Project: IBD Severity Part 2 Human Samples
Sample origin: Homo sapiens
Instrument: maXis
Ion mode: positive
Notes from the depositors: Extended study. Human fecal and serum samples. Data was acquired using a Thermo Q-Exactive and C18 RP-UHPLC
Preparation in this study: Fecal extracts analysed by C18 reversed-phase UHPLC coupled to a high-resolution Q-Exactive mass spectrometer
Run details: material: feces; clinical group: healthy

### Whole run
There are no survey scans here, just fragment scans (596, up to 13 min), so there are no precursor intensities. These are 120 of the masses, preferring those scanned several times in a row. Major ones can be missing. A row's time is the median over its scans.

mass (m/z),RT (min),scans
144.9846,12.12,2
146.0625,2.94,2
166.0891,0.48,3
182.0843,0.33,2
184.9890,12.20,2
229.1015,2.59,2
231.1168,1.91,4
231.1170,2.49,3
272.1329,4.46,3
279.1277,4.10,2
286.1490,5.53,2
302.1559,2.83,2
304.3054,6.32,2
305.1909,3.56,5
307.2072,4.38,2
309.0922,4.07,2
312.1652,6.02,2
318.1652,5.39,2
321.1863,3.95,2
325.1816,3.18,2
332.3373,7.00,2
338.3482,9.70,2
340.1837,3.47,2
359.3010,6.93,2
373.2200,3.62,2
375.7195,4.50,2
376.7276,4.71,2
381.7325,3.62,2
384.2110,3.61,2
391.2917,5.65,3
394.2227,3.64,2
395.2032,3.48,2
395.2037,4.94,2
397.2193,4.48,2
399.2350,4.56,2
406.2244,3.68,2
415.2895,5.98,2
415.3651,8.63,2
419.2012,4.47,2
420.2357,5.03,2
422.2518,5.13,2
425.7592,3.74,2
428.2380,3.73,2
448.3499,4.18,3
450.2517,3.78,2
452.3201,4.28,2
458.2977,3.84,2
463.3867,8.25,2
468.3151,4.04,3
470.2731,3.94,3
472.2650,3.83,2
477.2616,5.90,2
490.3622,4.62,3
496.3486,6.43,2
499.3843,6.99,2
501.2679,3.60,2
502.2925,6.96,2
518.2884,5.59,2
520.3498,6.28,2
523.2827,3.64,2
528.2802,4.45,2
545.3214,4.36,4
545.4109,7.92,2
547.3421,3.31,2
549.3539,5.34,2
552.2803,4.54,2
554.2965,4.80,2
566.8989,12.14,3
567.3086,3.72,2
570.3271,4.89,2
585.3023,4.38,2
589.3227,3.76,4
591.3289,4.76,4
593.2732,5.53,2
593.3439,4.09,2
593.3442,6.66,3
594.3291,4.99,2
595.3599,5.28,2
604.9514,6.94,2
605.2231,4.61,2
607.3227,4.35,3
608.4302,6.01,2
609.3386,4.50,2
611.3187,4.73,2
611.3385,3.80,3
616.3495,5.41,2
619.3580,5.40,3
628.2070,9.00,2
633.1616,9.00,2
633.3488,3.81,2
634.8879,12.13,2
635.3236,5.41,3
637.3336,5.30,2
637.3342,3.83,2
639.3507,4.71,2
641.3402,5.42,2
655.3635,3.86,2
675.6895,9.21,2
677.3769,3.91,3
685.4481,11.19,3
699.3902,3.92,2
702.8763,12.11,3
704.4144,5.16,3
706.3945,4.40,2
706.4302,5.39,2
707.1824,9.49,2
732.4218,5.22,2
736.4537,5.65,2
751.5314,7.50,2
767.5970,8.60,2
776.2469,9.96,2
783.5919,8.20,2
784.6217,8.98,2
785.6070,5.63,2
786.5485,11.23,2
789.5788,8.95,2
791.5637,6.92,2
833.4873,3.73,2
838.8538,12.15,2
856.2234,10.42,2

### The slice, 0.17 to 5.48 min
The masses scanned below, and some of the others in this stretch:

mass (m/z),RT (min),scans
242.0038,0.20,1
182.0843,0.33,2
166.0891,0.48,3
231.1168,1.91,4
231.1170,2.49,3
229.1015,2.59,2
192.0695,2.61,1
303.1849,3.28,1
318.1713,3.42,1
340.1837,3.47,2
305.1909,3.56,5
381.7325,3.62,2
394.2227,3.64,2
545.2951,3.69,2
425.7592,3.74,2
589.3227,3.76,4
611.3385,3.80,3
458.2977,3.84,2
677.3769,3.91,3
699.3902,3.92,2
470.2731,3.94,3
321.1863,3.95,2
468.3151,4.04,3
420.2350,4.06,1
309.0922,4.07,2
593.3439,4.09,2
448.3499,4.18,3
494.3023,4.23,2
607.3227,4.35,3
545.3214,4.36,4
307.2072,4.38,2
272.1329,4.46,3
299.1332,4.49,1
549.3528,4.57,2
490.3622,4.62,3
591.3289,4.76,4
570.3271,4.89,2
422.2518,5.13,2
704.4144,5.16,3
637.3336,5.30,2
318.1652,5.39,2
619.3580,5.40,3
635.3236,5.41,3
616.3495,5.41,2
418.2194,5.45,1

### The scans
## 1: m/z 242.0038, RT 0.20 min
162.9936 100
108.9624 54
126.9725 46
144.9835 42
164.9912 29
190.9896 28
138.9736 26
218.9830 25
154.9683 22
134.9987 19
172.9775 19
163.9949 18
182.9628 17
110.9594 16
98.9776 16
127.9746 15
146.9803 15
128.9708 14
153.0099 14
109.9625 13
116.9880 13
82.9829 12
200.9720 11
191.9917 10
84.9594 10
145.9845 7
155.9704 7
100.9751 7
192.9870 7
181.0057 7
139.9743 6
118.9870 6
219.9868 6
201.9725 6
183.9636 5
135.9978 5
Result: Likely inorganic or metal-containing ion. Estimated probability 0.80.

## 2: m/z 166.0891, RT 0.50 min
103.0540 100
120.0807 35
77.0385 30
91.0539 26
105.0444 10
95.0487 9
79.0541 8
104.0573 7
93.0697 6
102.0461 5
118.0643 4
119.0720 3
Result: [M+H]+ of C9H11NO2; a weak lead is Phenylalanine, NC(Cc1ccccc1)C(=O)O or something close to it. Estimated probability 0.54.
Peak formulas, by exact mass: 120.0807 C8H10N+ loss of CH2O2; 103.0540 C8H7+ loss of CH5NO2; 95.0487 C6H7O+ loss of C3H5NO; 93.0697 C7H9+ loss of C2H3NO2; 91.0539 C7H7+ loss of C2H5NO2; 79.0541 C6H7+ loss of C3H5NO2; 77.0385 C6H5+ loss of C3H7NO2
Ranked candidates for C9H11NO2 [M+H]+: Phenylalanine, NC(Cc1ccccc1)C(=O)O (0.36); none of these (0.64)

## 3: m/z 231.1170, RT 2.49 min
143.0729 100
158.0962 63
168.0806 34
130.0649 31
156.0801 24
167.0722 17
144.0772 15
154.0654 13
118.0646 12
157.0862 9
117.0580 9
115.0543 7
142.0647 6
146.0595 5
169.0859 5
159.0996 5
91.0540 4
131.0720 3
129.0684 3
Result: [M+H]+ of C13H14N2O2; probably Tetrahydroharman-3-carboxylic acid, CC1NC(C(=O)O)Cc2c1[nH]c1ccccc21 or a near isomer. Estimated probability 0.85. Likely class: Harmala alkaloids.
Peak formulas, by exact mass: 168.0806 C12H10N+ loss of CH5NO2; 158.0962 C11H12N+ loss of C2H3NO2; 156.0801 C11H10N+ loss of C2H5NO2; 154.0654 C11H8N+ loss of C2H7NO2; 146.0595 C9H8NO+ loss of C4H7NO; 142.0647 C10H8N+ loss of C3H7NO2; 130.0649 C9H8N+; 118.0646 C8H8N+; 115.0543 C9H7+; 91.0540 C7H7+
Ranked candidates for C13H14N2O2 [M+H]+: Tetrahydroharman-3-carboxylic acid, CC1NC(C(=O)O)Cc2c1[nH]c1ccccc21 (0.42); none of these (0.58)

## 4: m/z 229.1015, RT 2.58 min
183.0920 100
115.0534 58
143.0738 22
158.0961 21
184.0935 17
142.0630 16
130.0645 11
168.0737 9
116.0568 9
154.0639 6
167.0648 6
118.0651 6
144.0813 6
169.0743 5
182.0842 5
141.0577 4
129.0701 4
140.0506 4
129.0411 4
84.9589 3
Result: Best ion formula, uncertain: C13H13N2O2+. Estimated probability 0.90.
Peak formulas, by exact mass: 183.0920 C12H11N2+ loss of CH2O2; 169.0743 C11H9N2+ loss of C2H4O2; 158.0961 C11H12N+ loss of C2HNO2; 154.0639 C11H8N+ loss of C2H5NO2; 144.0813 C10H10N+ loss of C3H3NO2; 142.0630 C10H8N+ loss of C3H5NO2; 130.0645 C9H8N+ loss of C4H5NO2; 118.0651 C8H8N+; 115.0534 C9H7+

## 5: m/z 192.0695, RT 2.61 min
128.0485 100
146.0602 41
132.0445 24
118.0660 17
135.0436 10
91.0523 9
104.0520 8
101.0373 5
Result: Reads as calcium adduct ion (CaC7H12N4+). Estimated probability 0.59.

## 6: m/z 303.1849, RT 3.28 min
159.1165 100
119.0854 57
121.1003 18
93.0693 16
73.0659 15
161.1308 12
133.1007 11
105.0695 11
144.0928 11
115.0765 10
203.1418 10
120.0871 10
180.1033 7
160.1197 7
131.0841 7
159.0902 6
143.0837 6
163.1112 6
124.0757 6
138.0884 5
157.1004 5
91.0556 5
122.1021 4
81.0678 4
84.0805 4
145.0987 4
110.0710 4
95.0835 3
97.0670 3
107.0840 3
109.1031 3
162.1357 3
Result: Best ion formula, uncertain: C15H27O6+. A better scan would help confirm this. Estimated probability 0.63.
Peak formulas, by exact mass: 203.1418 C14H19O+; 163.1112 C11H15O+; 161.1308 C12H17+; 159.1165 C12H15+; 157.1004 C12H13+; 143.0837 C11H11+; 133.1007 C10H13+; 131.0841 C10H11+; 121.1003 C9H13+; 119.0854 C9H11+; 115.0765 C6H11O2+; 105.0695 C8H9+; 93.0693 C7H9+; 91.0556 C7H7+; 73.0659 C4H9O+

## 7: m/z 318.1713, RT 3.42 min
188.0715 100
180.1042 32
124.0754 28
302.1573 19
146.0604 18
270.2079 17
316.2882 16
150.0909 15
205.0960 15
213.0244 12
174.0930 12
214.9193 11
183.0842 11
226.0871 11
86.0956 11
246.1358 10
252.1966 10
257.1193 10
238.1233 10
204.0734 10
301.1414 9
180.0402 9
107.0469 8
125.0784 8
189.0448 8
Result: Best ion formula, uncertain: C18H24NO4+.

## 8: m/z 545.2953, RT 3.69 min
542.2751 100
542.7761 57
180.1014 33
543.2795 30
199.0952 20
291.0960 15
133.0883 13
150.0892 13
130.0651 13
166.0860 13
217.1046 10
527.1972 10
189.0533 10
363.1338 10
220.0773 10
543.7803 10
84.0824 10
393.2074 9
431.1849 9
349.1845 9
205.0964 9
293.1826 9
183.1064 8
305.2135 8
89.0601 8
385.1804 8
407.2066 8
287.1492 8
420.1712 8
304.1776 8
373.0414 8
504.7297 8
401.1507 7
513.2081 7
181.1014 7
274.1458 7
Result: Best ion formula, uncertain: C38H38N2Na+. This ion alone may not settle the call.

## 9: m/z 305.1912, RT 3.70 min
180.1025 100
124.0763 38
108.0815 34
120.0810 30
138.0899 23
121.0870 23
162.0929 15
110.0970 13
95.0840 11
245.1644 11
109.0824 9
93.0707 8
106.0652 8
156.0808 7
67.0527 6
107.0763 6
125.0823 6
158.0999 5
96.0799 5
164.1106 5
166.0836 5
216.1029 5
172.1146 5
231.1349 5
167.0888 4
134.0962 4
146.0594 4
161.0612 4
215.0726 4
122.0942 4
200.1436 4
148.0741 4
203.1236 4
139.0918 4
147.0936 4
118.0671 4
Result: Best ion formula, uncertain: C17H25N2O3+. Estimated probability 0.66.
Peak formulas, by exact mass: 245.1644 C15H21N2O+ loss of C2H4O2; 231.1349 C15H19O2+ loss of C2H6N2O; 216.1029 C13H14NO2+ loss of C4H11NO; 180.1025 C10H14NO2+; 166.0836 C9H12NO2+; 156.0808 C11H10N+; 146.0594 C9H8NO+; 138.0899 C8H12NO+; 134.0962 C9H12N+; 124.0763 C7H10NO+; 121.0870 C5H13O3+; 120.0810 C8H10N+; 110.0970 C7H12N+; 108.0815 C7H10N+; 106.0652 C7H8N+; 96.0799 C6H10N+; 95.0840 C7H11+; 93.0707 C7H9+; 67.0527 C5H7+

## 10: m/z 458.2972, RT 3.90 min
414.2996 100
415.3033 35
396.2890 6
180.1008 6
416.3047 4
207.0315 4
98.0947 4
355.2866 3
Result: Best ion formula, uncertain: C27H40NO5+. Estimated probability 0.87.
Peak formulas, by exact mass: 414.2996 C26H40NO3+ loss of CO2; 396.2890 C26H38NO2+ loss of CH2O3; 180.1008 C10H14NO2+

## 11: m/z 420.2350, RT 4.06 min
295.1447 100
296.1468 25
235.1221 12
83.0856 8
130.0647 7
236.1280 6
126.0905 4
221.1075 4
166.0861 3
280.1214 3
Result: Best ion formula, uncertain: C25H30N3O3+. A better scan would help confirm this. Estimated probability 0.61.
Peak formulas, by exact mass: 236.1280 C13H18NO3+; 235.1221 C16H15N2+; 130.0647 C9H8N+; 126.0905 C7H12NO+; 83.0856 C6H11+

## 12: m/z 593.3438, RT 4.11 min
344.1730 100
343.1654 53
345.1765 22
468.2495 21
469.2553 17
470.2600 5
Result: C33H45N4O6+; most likely C33H44N4O6 as [M+H]+. No structure assigned. Estimated probability 0.88. Likely class: Tetrapyrroles and derivatives.
Peak formulas, by exact mass: 469.2553 C28H37O6+; 344.1730 C22H22N3O+
Ranked candidates for C33H44N4O6 [M+H]+: CCC1=C(C)C(=O)NC1CC1=NC(=Cc2[nH]c(CC3NC(=O)C(CC)C3C)c(C)c2CCC(=O)O)C(CCC(=O)O)=C1C (in silico) (0.12); CCC=C(C)C(Cc1[nH]c(C=C2N=C(CC3NC(=O)C(C)=C3CC)C(C)=C2CCC(=O)O)c(CCC(=O)O)c1C)NC=O (0.04); none of these (0.84)

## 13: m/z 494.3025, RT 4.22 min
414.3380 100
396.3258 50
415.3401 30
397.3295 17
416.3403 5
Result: C27H44NO5S+; most likely C27H43NO5S as [M+H]+. No structure assigned. Estimated probability 0.81.
Peak formulas, by exact mass: 414.3380 C27H44NO2+ loss of SO3; 396.3258 C27H42NO+ loss of H2O4S

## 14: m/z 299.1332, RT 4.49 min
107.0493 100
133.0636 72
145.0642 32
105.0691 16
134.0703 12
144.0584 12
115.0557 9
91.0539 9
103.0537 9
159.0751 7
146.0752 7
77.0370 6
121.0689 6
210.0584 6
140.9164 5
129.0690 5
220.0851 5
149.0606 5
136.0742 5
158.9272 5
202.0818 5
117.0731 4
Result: C18H19O4+; most likely C18H18O4 as [M+H]+. No structure assigned. Estimated probability 0.72.
Peak formulas, by exact mass: 149.0606 C9H9O2+; 145.0642 C10H9O+; 133.0636 C9H9O+; 129.0690 C10H9+; 107.0493 C7H7O+; 105.0691 C8H9+; 103.0537 C8H7+; 91.0539 C7H7+; 77.0370 C6H5+

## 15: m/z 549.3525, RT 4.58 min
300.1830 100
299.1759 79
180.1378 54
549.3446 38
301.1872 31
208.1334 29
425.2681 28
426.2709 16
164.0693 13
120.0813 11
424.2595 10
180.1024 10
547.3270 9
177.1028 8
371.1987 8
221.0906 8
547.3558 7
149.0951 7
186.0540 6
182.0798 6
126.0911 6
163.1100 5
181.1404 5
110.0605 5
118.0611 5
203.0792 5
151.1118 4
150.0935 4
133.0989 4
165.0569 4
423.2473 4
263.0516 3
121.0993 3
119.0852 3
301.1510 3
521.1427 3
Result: C32H45N4O4+; most likely C32H44N4O4 as [M+H]+. No structure assigned. A better scan would help confirm this. Estimated probability 0.80.
Peak formulas, by exact mass: 549.3446 C32H45N4O4+ precursor; 426.2709 C25H36N3O3+; 425.2681 C27H37O4+; 221.0906 C11H13N2O3+; 208.1334 C12H18NO2+; 203.0792 C11H11N2O2+; 186.0540 C11H8NO2+; 182.0798 C9H12NO3+; 180.1378 C11H18NO+; 180.1024 C10H14NO2+; 177.1028 C10H13N2O+; 164.0693 C9H10NO2+; 163.1100 C11H15O+; 151.1118 C10H15O+; 149.0951 C10H13O+; 126.0911 C7H12NO+; 120.0813 C8H10N+; 118.0611 C3H8N3O2+; 110.0605 C6H8NO+

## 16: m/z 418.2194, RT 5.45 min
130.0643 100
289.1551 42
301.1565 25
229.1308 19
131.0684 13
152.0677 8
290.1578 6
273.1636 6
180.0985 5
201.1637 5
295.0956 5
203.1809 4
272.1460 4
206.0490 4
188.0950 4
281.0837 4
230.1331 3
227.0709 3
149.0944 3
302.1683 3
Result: C25H28N3O3+; most likely C25H27N3O3 as [M+H]+. No structure assigned. Estimated probability 0.87.
Peak formulas, by exact mass: 273.1636 C21H21+; 229.1308 C14H17N2O+; 201.1637 C15H21+; 130.0643 C9H8N+

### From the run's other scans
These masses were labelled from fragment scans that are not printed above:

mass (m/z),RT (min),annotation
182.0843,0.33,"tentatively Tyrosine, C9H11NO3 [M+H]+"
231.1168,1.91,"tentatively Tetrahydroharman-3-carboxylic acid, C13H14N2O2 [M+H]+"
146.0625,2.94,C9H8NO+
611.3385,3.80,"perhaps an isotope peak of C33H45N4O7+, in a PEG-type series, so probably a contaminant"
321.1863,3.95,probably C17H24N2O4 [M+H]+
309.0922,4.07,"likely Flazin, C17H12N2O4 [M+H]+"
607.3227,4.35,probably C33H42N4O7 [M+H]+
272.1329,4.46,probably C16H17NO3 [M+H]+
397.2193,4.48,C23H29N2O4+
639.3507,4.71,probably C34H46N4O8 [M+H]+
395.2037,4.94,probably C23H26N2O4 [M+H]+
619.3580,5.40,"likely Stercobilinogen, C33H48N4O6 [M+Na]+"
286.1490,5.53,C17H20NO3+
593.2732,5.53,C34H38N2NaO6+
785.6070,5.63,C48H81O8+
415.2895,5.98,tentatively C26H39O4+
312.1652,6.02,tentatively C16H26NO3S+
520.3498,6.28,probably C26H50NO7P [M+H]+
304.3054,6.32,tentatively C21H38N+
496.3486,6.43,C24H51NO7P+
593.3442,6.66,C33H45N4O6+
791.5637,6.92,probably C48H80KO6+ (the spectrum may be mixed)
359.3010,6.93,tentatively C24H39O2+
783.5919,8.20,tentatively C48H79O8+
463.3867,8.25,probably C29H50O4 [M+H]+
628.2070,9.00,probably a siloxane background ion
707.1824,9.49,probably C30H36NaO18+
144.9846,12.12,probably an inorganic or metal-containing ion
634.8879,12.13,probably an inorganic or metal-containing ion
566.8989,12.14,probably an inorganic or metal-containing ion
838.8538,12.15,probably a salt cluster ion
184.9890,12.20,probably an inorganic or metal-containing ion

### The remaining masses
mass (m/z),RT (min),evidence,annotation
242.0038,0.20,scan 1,probably an inorganic or metal-containing ion
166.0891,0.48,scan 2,"tentatively Phenylalanine or an isomer, C9H11NO2 [M+H]+"
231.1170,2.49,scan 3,"likely Tetrahydroharman-3-carboxylic acid or an isomer, C13H14N2O2 [M+H]+"
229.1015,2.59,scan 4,tentatively C13H13N2O2+
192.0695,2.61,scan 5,probably a calcium adduct ion
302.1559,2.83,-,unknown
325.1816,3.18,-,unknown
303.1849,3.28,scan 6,tentatively C15H27O6+
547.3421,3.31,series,"likely a PEG-type polymer or detergent, one of a series with steps of C2H4O"
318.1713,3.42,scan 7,"tentatively C18H24NO4+, in a PEG-type series, so probably a contaminant"
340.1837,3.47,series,"likely a PEG-type polymer or detergent, one of a series with steps of C2H4O"
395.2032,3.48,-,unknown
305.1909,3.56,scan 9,tentatively C17H25N2O3+
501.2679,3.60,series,"likely a PEG-type polymer or detergent, one of a series with steps of C2H4O"
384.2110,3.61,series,"likely a PEG-type polymer or detergent, one of a series with steps of C2H4O"
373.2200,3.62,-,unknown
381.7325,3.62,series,"likely a PEG-type polymer or detergent, one of a series with steps of C2H4O"
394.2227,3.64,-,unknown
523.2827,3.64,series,"likely a PEG-type polymer or detergent, one of a series with steps of C2H4O"
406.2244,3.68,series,"likely a PEG-type polymer or detergent, one of a series with steps of C2H4O"
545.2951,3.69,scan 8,tentatively C38H38N2Na+
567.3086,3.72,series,"likely a PEG-type polymer or detergent, one of a series with steps of C2H4O"
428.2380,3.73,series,"likely a PEG-type polymer or detergent, one of a series with steps of C2H4O"
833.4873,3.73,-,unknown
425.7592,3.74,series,"likely a PEG-type polymer or detergent, one of a series with steps of C2H4O"
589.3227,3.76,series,"likely a PEG-type polymer or detergent, one of a series with steps of C2H4O"
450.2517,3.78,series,"likely a PEG-type polymer or detergent, one of a series with steps of C2H4O"
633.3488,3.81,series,"likely a PEG-type polymer or detergent, one of a series with steps of C2H4O"
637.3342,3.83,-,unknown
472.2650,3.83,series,"likely a PEG-type polymer or detergent, one of a series with steps of C2H4O"
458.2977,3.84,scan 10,tentatively C27H40NO5+
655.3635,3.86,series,"likely a PEG-type polymer or detergent, one of a series with steps of C2H4O"
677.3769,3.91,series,"likely a PEG-type polymer or detergent, one of a series with steps of C2H4O"
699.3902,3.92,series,"likely a PEG-type polymer or detergent, one of a series with steps of C2H4O"
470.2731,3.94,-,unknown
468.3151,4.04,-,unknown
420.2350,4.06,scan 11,tentatively C25H30N3O3+
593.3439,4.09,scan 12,probably C33H44N4O6 [M+H]+
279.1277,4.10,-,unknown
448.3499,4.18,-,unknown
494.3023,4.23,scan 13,probably C27H43NO5S [M+H]+
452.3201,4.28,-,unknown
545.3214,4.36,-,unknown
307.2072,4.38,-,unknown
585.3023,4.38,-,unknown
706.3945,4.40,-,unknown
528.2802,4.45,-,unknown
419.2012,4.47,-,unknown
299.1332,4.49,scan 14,probably C18H18O4 [M+H]+
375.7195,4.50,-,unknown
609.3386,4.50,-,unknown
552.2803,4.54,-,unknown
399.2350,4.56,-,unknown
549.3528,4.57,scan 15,probably C32H44N4O4 [M+H]+
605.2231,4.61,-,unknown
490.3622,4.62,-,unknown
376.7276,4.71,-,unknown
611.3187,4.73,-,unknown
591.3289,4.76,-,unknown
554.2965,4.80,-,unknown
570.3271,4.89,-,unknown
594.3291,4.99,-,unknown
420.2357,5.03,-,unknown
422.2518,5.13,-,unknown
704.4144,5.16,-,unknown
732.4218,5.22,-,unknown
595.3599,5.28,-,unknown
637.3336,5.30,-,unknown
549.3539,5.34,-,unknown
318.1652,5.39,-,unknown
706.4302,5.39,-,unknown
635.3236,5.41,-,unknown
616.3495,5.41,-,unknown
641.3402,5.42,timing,probably [M+2Na-H]+ of the molecule that gives 619.3580 (likely Stercobilinogen)
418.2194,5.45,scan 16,probably C25H27N3O3 [M+H]+
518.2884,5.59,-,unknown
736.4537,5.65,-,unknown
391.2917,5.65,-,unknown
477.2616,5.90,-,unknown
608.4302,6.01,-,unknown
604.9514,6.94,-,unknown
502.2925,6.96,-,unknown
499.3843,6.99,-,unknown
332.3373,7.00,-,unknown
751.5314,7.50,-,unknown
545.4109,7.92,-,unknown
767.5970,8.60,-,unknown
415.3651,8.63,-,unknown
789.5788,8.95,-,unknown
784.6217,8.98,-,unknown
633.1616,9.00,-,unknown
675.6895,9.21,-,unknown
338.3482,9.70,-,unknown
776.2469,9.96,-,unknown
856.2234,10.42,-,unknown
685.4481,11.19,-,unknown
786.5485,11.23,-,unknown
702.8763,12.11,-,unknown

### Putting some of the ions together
- At 5.40 min, 2 masses probably come from one molecule, likely Stercobilinogen (C33H48N4O6): 619.3580 [M+Na]+ and 641.3402 [M+2Na-H]+.